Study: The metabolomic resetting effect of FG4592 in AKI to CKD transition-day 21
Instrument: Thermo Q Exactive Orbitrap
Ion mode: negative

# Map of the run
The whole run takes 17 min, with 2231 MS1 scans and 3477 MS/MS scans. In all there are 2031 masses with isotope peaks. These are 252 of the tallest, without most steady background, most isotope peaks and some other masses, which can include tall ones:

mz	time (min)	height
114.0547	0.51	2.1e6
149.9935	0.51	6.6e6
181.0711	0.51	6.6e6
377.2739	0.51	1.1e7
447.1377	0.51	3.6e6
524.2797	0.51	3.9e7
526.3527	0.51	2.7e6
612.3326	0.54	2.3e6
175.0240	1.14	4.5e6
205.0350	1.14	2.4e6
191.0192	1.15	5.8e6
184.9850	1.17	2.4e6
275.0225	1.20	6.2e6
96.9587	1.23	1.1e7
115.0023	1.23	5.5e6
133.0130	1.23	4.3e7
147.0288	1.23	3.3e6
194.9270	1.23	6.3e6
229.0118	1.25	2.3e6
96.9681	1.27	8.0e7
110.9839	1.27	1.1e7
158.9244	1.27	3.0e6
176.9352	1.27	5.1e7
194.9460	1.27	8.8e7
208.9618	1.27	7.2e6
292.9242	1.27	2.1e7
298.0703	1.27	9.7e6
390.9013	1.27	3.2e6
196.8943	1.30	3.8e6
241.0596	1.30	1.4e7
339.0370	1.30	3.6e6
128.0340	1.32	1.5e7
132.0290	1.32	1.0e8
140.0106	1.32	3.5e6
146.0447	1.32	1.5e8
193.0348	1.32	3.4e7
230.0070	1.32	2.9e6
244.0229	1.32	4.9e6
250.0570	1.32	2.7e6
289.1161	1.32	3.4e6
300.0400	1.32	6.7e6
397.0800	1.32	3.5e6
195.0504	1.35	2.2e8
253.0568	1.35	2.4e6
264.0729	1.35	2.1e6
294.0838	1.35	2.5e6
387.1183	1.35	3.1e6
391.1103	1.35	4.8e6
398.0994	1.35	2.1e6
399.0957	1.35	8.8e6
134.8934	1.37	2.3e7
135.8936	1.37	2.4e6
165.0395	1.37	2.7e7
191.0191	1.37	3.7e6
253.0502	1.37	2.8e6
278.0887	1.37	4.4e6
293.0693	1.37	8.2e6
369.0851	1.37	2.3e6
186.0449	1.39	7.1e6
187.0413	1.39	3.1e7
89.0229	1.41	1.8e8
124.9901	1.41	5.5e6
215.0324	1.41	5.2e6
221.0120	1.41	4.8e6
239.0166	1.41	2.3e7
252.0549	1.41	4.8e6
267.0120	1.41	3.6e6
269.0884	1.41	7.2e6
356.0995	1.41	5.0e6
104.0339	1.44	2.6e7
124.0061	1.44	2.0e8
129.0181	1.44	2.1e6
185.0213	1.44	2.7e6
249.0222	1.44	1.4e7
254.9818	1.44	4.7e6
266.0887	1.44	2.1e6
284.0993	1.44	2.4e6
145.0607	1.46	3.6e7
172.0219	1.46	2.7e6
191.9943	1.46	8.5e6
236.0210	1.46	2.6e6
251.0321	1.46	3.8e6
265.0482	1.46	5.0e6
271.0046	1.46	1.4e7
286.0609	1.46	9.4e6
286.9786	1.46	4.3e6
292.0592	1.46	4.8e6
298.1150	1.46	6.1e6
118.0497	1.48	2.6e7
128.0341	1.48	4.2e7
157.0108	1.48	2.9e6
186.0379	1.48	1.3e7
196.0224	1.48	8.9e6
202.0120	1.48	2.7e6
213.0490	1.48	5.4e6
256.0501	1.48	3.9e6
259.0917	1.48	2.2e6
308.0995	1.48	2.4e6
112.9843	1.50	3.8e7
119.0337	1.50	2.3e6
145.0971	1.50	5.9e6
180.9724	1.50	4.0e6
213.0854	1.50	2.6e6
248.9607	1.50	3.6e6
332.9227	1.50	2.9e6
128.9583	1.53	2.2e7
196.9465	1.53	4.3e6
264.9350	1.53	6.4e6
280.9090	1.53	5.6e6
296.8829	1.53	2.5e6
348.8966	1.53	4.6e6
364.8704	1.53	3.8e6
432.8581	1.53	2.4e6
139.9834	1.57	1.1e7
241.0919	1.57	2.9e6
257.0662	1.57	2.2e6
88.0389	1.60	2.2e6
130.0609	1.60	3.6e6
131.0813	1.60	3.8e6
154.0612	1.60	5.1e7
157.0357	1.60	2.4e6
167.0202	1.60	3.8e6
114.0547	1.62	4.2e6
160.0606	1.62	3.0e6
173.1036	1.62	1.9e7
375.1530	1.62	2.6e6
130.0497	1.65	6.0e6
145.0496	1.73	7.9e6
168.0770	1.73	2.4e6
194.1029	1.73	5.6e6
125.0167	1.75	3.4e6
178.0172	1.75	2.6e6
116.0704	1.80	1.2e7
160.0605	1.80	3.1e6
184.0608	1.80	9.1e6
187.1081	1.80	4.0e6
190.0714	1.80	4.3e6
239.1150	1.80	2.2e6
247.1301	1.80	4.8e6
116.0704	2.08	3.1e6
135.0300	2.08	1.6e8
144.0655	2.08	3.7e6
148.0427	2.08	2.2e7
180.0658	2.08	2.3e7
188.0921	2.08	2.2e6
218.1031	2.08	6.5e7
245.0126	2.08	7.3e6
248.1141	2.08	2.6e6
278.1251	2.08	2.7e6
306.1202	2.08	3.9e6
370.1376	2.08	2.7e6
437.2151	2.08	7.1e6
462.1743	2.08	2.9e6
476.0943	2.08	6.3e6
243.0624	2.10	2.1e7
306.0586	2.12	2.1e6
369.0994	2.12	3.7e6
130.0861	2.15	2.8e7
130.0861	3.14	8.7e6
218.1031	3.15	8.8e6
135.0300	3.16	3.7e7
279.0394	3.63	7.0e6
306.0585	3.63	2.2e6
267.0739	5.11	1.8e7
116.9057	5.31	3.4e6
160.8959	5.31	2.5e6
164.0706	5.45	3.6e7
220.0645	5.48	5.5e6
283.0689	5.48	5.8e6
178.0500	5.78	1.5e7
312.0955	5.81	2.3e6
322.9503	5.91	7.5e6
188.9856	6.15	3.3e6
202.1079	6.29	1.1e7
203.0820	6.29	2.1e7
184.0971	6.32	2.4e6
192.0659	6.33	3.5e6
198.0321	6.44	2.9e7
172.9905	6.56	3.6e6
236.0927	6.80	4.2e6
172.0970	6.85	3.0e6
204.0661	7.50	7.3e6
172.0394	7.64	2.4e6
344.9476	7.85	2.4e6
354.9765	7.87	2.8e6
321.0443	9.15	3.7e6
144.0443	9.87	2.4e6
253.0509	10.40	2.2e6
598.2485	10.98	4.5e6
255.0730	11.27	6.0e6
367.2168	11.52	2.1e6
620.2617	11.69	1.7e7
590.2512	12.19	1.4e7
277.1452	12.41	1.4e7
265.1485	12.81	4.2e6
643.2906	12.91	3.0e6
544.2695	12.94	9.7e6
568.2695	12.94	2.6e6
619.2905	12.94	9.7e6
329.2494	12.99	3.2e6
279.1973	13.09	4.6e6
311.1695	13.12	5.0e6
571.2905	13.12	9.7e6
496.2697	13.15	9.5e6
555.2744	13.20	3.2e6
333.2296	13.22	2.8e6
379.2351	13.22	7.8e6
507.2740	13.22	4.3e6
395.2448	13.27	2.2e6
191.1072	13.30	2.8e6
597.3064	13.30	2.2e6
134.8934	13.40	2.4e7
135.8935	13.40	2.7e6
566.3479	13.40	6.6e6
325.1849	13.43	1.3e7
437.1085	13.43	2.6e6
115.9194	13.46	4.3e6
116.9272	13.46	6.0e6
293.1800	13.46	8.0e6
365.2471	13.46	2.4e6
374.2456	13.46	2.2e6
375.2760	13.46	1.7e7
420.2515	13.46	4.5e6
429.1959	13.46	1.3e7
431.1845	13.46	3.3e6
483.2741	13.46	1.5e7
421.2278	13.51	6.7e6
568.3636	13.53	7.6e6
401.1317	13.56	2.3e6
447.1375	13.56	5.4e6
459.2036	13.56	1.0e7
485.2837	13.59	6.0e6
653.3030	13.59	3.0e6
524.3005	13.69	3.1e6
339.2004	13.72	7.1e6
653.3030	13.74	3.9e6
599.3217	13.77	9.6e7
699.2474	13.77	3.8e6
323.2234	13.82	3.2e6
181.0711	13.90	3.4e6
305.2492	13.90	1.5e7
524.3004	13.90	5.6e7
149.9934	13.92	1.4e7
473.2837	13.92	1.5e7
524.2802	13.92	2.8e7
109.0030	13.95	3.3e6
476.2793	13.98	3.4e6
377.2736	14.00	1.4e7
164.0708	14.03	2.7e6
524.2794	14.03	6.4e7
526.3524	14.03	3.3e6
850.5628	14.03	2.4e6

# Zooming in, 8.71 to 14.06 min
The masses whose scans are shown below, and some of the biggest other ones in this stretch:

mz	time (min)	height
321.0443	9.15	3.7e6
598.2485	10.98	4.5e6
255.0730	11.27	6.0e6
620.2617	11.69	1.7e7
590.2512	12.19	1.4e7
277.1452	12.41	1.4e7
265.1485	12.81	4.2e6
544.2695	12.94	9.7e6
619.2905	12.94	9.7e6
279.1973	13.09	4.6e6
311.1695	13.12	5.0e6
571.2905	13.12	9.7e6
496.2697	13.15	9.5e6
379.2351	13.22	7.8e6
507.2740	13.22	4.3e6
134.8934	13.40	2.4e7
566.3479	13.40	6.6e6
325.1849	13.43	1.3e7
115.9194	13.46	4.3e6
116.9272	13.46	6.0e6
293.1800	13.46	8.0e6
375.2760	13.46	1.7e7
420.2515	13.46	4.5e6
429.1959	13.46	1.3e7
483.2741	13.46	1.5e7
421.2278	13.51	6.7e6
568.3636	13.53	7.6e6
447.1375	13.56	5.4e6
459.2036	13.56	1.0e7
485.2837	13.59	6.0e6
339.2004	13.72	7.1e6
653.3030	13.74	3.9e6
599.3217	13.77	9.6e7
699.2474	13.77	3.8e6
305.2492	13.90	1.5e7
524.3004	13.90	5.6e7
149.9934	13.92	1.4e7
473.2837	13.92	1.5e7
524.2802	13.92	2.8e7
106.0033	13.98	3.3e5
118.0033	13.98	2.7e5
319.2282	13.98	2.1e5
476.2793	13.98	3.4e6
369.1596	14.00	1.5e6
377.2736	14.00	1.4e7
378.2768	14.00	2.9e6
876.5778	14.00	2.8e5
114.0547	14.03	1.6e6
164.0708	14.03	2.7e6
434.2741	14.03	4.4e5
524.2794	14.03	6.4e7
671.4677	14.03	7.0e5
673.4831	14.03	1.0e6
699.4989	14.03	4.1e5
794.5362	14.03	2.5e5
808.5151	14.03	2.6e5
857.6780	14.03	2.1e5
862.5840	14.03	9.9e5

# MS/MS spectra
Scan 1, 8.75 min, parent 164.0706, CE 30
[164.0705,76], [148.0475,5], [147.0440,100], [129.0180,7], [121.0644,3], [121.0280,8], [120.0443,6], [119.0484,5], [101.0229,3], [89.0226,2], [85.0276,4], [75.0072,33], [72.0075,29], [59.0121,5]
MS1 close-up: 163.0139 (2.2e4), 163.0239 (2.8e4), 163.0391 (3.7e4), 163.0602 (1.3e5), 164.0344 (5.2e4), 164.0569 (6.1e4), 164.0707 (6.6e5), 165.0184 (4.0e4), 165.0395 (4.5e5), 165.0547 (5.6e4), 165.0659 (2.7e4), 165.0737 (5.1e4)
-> Assigned product ions: 147.0440 C9H7O2-, 121.0280 C7H5O2-, 72.0075 C2H2NO2-. [M-H]- of C9H11NO2; probably Phenylalanine, NC(Cc1ccccc1)C(=O)O or a near isomer. Confidence 0.83. Class: Carboxylic acids and derivatives.
Structure candidates for C9H11NO2 [M-H]-, most likely first: 0.48 Phenylalanine, NC(Cc1ccccc1)C(=O)O | 0.52 something else

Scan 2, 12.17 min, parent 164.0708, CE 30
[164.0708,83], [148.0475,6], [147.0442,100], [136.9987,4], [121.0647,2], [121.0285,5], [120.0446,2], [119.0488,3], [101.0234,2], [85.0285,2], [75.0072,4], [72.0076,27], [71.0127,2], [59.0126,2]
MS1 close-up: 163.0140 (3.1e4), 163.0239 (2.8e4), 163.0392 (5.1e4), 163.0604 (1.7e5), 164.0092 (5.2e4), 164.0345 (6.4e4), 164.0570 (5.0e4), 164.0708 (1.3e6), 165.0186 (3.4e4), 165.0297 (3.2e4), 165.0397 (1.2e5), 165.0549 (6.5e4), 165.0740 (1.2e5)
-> Fragments: 147.0442 C9H7O2-, 121.0285 C7H5O2-, 119.0488 C8H7O-, 72.0076 C2H2NO2-. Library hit: Phenylalanine; C9H11NO2; [M-H]-; c1cccc(CC(N)C(=O)O)c1. Class: Organic acids and derivatives > Carboxylic acids and derivatives.

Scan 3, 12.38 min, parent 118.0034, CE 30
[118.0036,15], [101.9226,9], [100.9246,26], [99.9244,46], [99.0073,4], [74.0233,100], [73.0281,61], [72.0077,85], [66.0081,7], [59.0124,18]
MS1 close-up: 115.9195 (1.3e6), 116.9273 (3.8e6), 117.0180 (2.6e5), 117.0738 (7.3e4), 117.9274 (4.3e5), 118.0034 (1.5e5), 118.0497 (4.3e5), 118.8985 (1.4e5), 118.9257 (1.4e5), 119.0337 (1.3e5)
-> Not annotated. The spectrum may be mixed.

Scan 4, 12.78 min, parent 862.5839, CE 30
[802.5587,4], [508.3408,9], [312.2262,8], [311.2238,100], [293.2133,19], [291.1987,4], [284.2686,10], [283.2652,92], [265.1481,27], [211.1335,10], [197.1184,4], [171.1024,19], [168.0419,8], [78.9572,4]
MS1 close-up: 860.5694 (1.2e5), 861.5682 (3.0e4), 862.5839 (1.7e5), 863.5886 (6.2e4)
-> Peaks explained: 211.1335 C12H19O3-, 171.1024 C9H15O3-, 168.0419 C4H11NO4P-. Probably PC 36:2;O2, C44H84NO10P, as [M+HCOO]-. Confidence 0.78.

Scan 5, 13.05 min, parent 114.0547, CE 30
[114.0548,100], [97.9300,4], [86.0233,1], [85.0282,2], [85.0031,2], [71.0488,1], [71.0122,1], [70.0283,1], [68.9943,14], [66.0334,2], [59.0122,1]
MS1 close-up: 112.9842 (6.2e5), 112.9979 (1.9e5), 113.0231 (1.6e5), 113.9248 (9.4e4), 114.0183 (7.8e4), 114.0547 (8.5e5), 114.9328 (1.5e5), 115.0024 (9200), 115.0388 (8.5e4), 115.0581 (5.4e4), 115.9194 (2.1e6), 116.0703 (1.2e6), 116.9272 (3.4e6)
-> Fragments: 85.0282 C4H5O2-, 66.0334 C4H4N-. Ion C5H8NO2-, likely [M-H]- of C5H9NO2; structure open.

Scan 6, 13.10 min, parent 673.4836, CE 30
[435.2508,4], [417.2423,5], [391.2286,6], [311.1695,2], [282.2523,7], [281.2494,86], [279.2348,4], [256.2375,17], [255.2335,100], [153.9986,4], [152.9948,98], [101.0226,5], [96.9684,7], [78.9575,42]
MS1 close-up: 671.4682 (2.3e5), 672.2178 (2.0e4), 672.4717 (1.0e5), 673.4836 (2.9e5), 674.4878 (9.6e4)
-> Peaks explained: 152.9948 C3H6O5P-, 96.9684 H2O4P-, 78.9575 O3P-. The ion is C37H70O8P-.

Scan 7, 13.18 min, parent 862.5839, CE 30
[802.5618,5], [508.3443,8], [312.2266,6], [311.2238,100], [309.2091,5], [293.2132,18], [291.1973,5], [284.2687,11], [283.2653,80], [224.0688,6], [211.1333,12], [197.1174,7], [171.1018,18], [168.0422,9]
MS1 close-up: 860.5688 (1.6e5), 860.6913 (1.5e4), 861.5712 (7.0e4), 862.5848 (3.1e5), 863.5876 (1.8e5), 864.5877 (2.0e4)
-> Assigned product ions: 508.3443 C25H50NO9-, 211.1333 C12H19O3-, 171.1018 C9H15O3-. Probably PC 36:2;O2, C44H84NO10P, as [M+HCOO]-. Confidence 0.79.

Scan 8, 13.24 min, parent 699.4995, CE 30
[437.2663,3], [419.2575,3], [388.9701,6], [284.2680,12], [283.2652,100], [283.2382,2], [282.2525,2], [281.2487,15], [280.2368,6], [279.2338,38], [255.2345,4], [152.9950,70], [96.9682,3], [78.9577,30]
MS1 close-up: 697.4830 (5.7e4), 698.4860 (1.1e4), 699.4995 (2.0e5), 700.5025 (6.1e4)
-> The ion is C39H72O8P-.

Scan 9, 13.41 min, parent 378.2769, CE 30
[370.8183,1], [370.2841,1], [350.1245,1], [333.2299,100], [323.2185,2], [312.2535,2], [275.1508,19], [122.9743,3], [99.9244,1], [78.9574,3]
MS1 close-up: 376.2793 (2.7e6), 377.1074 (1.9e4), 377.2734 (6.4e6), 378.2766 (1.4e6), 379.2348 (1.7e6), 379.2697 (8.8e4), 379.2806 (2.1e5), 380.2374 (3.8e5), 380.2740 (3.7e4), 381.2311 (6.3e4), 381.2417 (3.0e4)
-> Candidate ion formulas, none certain: C21H36N3O3- 0.11.

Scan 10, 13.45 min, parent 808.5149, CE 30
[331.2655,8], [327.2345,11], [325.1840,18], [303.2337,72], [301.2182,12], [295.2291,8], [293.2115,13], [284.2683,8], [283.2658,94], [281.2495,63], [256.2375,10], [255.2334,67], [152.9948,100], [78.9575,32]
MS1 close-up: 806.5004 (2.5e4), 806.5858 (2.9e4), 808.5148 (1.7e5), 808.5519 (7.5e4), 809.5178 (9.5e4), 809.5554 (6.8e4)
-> The ion is C44H75NO10P-.

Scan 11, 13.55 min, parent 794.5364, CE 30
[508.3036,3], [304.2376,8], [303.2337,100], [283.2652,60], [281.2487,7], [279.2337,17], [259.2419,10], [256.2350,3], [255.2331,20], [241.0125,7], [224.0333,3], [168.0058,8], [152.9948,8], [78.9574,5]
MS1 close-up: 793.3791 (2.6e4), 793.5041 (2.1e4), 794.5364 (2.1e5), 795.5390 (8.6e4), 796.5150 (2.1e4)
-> Assigned ions: 281.2487 C18H33O2-, 259.2419 C19H31-, 255.2331 C16H31O2-, 152.9948 C3H6O5P-, 78.9574 O3P-. Ion formula probably C44H77NO9P-.

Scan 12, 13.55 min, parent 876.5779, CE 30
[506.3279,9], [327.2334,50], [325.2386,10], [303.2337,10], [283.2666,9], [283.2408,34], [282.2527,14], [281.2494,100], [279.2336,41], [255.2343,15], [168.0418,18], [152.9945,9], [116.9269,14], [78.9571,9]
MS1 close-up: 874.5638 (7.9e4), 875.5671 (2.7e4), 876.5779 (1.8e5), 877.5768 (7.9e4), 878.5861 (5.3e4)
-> Fragments: 283.2408 C21H31-, 168.0418 C4H11NO4P-, 152.9945 C3H6O5P-, 78.9571 O3P-. The ion is C49H83NO10P-.

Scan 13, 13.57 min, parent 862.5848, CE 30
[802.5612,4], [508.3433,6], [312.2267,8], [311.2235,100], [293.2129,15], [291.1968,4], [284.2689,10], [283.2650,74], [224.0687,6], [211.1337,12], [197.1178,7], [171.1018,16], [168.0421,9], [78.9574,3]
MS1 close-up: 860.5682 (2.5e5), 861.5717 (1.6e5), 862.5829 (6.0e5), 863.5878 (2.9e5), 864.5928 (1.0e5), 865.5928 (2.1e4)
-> Probably PC 36:2;O2, C44H84NO10P, as [M+HCOO]-. Confidence 0.79.

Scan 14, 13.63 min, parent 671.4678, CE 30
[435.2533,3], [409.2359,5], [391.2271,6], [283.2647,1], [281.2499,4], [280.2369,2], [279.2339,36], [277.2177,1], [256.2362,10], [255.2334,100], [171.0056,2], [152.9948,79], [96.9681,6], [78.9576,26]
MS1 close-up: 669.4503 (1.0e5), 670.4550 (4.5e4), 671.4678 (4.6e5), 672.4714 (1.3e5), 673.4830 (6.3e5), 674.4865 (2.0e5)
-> Assigned ions: 409.2359 C19H38O7P-, 152.9948 C3H6O5P-, 96.9681 H2O4P-, 78.9576 O3P-. The ion is C37H68O8P-.

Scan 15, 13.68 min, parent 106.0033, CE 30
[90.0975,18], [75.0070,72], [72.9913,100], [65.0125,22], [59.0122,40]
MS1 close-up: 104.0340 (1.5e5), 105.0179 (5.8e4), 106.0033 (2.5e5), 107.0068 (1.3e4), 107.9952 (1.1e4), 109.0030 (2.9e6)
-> Unassigned.

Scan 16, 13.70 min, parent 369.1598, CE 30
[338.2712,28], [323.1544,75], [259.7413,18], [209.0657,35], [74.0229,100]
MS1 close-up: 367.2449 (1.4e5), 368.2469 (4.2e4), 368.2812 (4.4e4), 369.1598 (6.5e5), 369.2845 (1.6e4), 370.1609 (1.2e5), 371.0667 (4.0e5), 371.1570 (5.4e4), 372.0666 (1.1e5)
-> Candidate ion formulas, none certain: C16H25N4O4S- 0.08. Losses from the precursor: CH2O2 to 323.1544. Small ions: 74.0229 C2H4NO2-. Commonly read as 74.0229 (glycinate), though other structures fit.

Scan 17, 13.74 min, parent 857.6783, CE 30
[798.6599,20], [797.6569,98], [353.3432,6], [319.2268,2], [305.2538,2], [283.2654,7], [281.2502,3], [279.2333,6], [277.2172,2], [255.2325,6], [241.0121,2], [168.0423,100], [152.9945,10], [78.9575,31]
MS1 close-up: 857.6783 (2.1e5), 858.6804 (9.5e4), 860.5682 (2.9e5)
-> Fragments: 255.2325 C16H31O2-, 152.9945 C3H6O5P-, 78.9575 O3P-. Ion C48H94N2O8P-, likely [M+HCOO]- of C47H93N2O6P; structure open. Confidence 0.83. Class: Sphingolipids.

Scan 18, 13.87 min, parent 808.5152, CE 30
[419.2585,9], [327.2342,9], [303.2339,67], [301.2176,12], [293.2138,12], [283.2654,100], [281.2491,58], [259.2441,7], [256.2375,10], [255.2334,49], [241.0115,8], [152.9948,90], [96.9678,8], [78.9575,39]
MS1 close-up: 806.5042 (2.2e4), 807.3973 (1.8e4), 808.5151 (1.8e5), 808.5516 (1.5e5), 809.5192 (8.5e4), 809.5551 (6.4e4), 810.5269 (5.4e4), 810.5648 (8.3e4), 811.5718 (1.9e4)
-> The ion is C44H75NO10P-.

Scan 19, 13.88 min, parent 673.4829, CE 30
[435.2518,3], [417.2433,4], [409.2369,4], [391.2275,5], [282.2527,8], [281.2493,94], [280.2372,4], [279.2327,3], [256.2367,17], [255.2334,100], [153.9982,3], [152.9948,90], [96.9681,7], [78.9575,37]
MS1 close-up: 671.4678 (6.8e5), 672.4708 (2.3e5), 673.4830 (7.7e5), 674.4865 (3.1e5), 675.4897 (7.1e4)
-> The ion is C37H70O8P-.

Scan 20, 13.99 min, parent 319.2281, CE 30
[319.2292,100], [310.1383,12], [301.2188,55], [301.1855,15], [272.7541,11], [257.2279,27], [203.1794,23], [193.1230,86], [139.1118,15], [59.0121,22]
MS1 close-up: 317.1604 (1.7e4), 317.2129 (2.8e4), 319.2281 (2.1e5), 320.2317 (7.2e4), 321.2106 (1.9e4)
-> Candidate ion formulas, none certain: C17H35O3S- 0.16. Small ions: 59.0121 C2H3O2-.

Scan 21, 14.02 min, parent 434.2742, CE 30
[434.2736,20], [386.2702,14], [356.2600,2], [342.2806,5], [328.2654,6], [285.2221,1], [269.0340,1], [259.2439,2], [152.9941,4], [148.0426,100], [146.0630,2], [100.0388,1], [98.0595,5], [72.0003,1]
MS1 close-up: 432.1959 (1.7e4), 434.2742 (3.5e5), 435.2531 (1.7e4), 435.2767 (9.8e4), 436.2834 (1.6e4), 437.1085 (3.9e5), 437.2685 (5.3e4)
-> Fragments: 148.0426 C5H10NO2S-, 100.0388 C4H6NO2-. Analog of Met-CDCA (CSCCC(NC(=O)CCC(C)C1CCC2C3C(O)CC4CC(O)CCC4(C)C3CCC12C)C(=O)O); mass difference -88.0524, -C4H8O2. Likely C25H41NO3S, observed as [M-H]-. The scaffold is a hypothesis.

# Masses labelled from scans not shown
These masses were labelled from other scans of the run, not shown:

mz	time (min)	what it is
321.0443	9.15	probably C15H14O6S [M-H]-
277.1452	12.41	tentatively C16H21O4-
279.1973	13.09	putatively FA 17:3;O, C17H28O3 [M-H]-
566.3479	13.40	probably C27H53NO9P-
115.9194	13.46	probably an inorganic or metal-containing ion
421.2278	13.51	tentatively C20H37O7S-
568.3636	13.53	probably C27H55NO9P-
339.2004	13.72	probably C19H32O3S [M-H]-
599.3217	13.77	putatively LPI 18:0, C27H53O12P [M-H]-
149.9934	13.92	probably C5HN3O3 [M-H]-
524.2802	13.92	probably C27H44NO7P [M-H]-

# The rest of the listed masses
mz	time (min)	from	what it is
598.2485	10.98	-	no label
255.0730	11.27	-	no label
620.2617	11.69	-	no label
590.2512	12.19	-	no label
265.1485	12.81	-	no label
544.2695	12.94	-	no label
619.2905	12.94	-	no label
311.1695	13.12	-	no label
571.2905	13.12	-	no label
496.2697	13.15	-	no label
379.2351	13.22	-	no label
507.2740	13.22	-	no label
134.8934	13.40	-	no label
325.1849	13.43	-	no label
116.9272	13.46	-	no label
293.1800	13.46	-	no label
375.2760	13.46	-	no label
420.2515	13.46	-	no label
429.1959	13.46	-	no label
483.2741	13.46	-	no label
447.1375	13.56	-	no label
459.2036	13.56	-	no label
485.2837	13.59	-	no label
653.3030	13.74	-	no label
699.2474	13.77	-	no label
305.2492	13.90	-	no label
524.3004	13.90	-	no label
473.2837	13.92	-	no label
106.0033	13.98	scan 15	no label
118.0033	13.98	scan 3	no label
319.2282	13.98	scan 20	no label
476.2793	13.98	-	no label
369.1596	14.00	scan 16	no label
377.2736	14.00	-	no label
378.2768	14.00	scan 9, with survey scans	probably an isotope peak of 377.2736
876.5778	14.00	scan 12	probably C49H83NO10P-
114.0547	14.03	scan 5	probably C5H9NO2 [M-H]-
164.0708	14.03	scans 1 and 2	likely Phenylalanine or an isomer, C9H11NO2 [M-H]-
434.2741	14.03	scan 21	probably C25H41NO3S [M-H]-
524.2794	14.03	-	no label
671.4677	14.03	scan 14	probably C37H68O8P-
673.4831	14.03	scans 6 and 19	probably C37H70O8P-
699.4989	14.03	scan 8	probably C39H72O8P-
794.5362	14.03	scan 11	tentatively C44H77NO9P-
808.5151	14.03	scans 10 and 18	probably C44H75NO10P-
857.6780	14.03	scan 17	probably C47H93N2O6P [M+HCOO]-
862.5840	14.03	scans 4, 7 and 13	likely PC 36:2;O2, C44H84NO10P [M+HCOO]-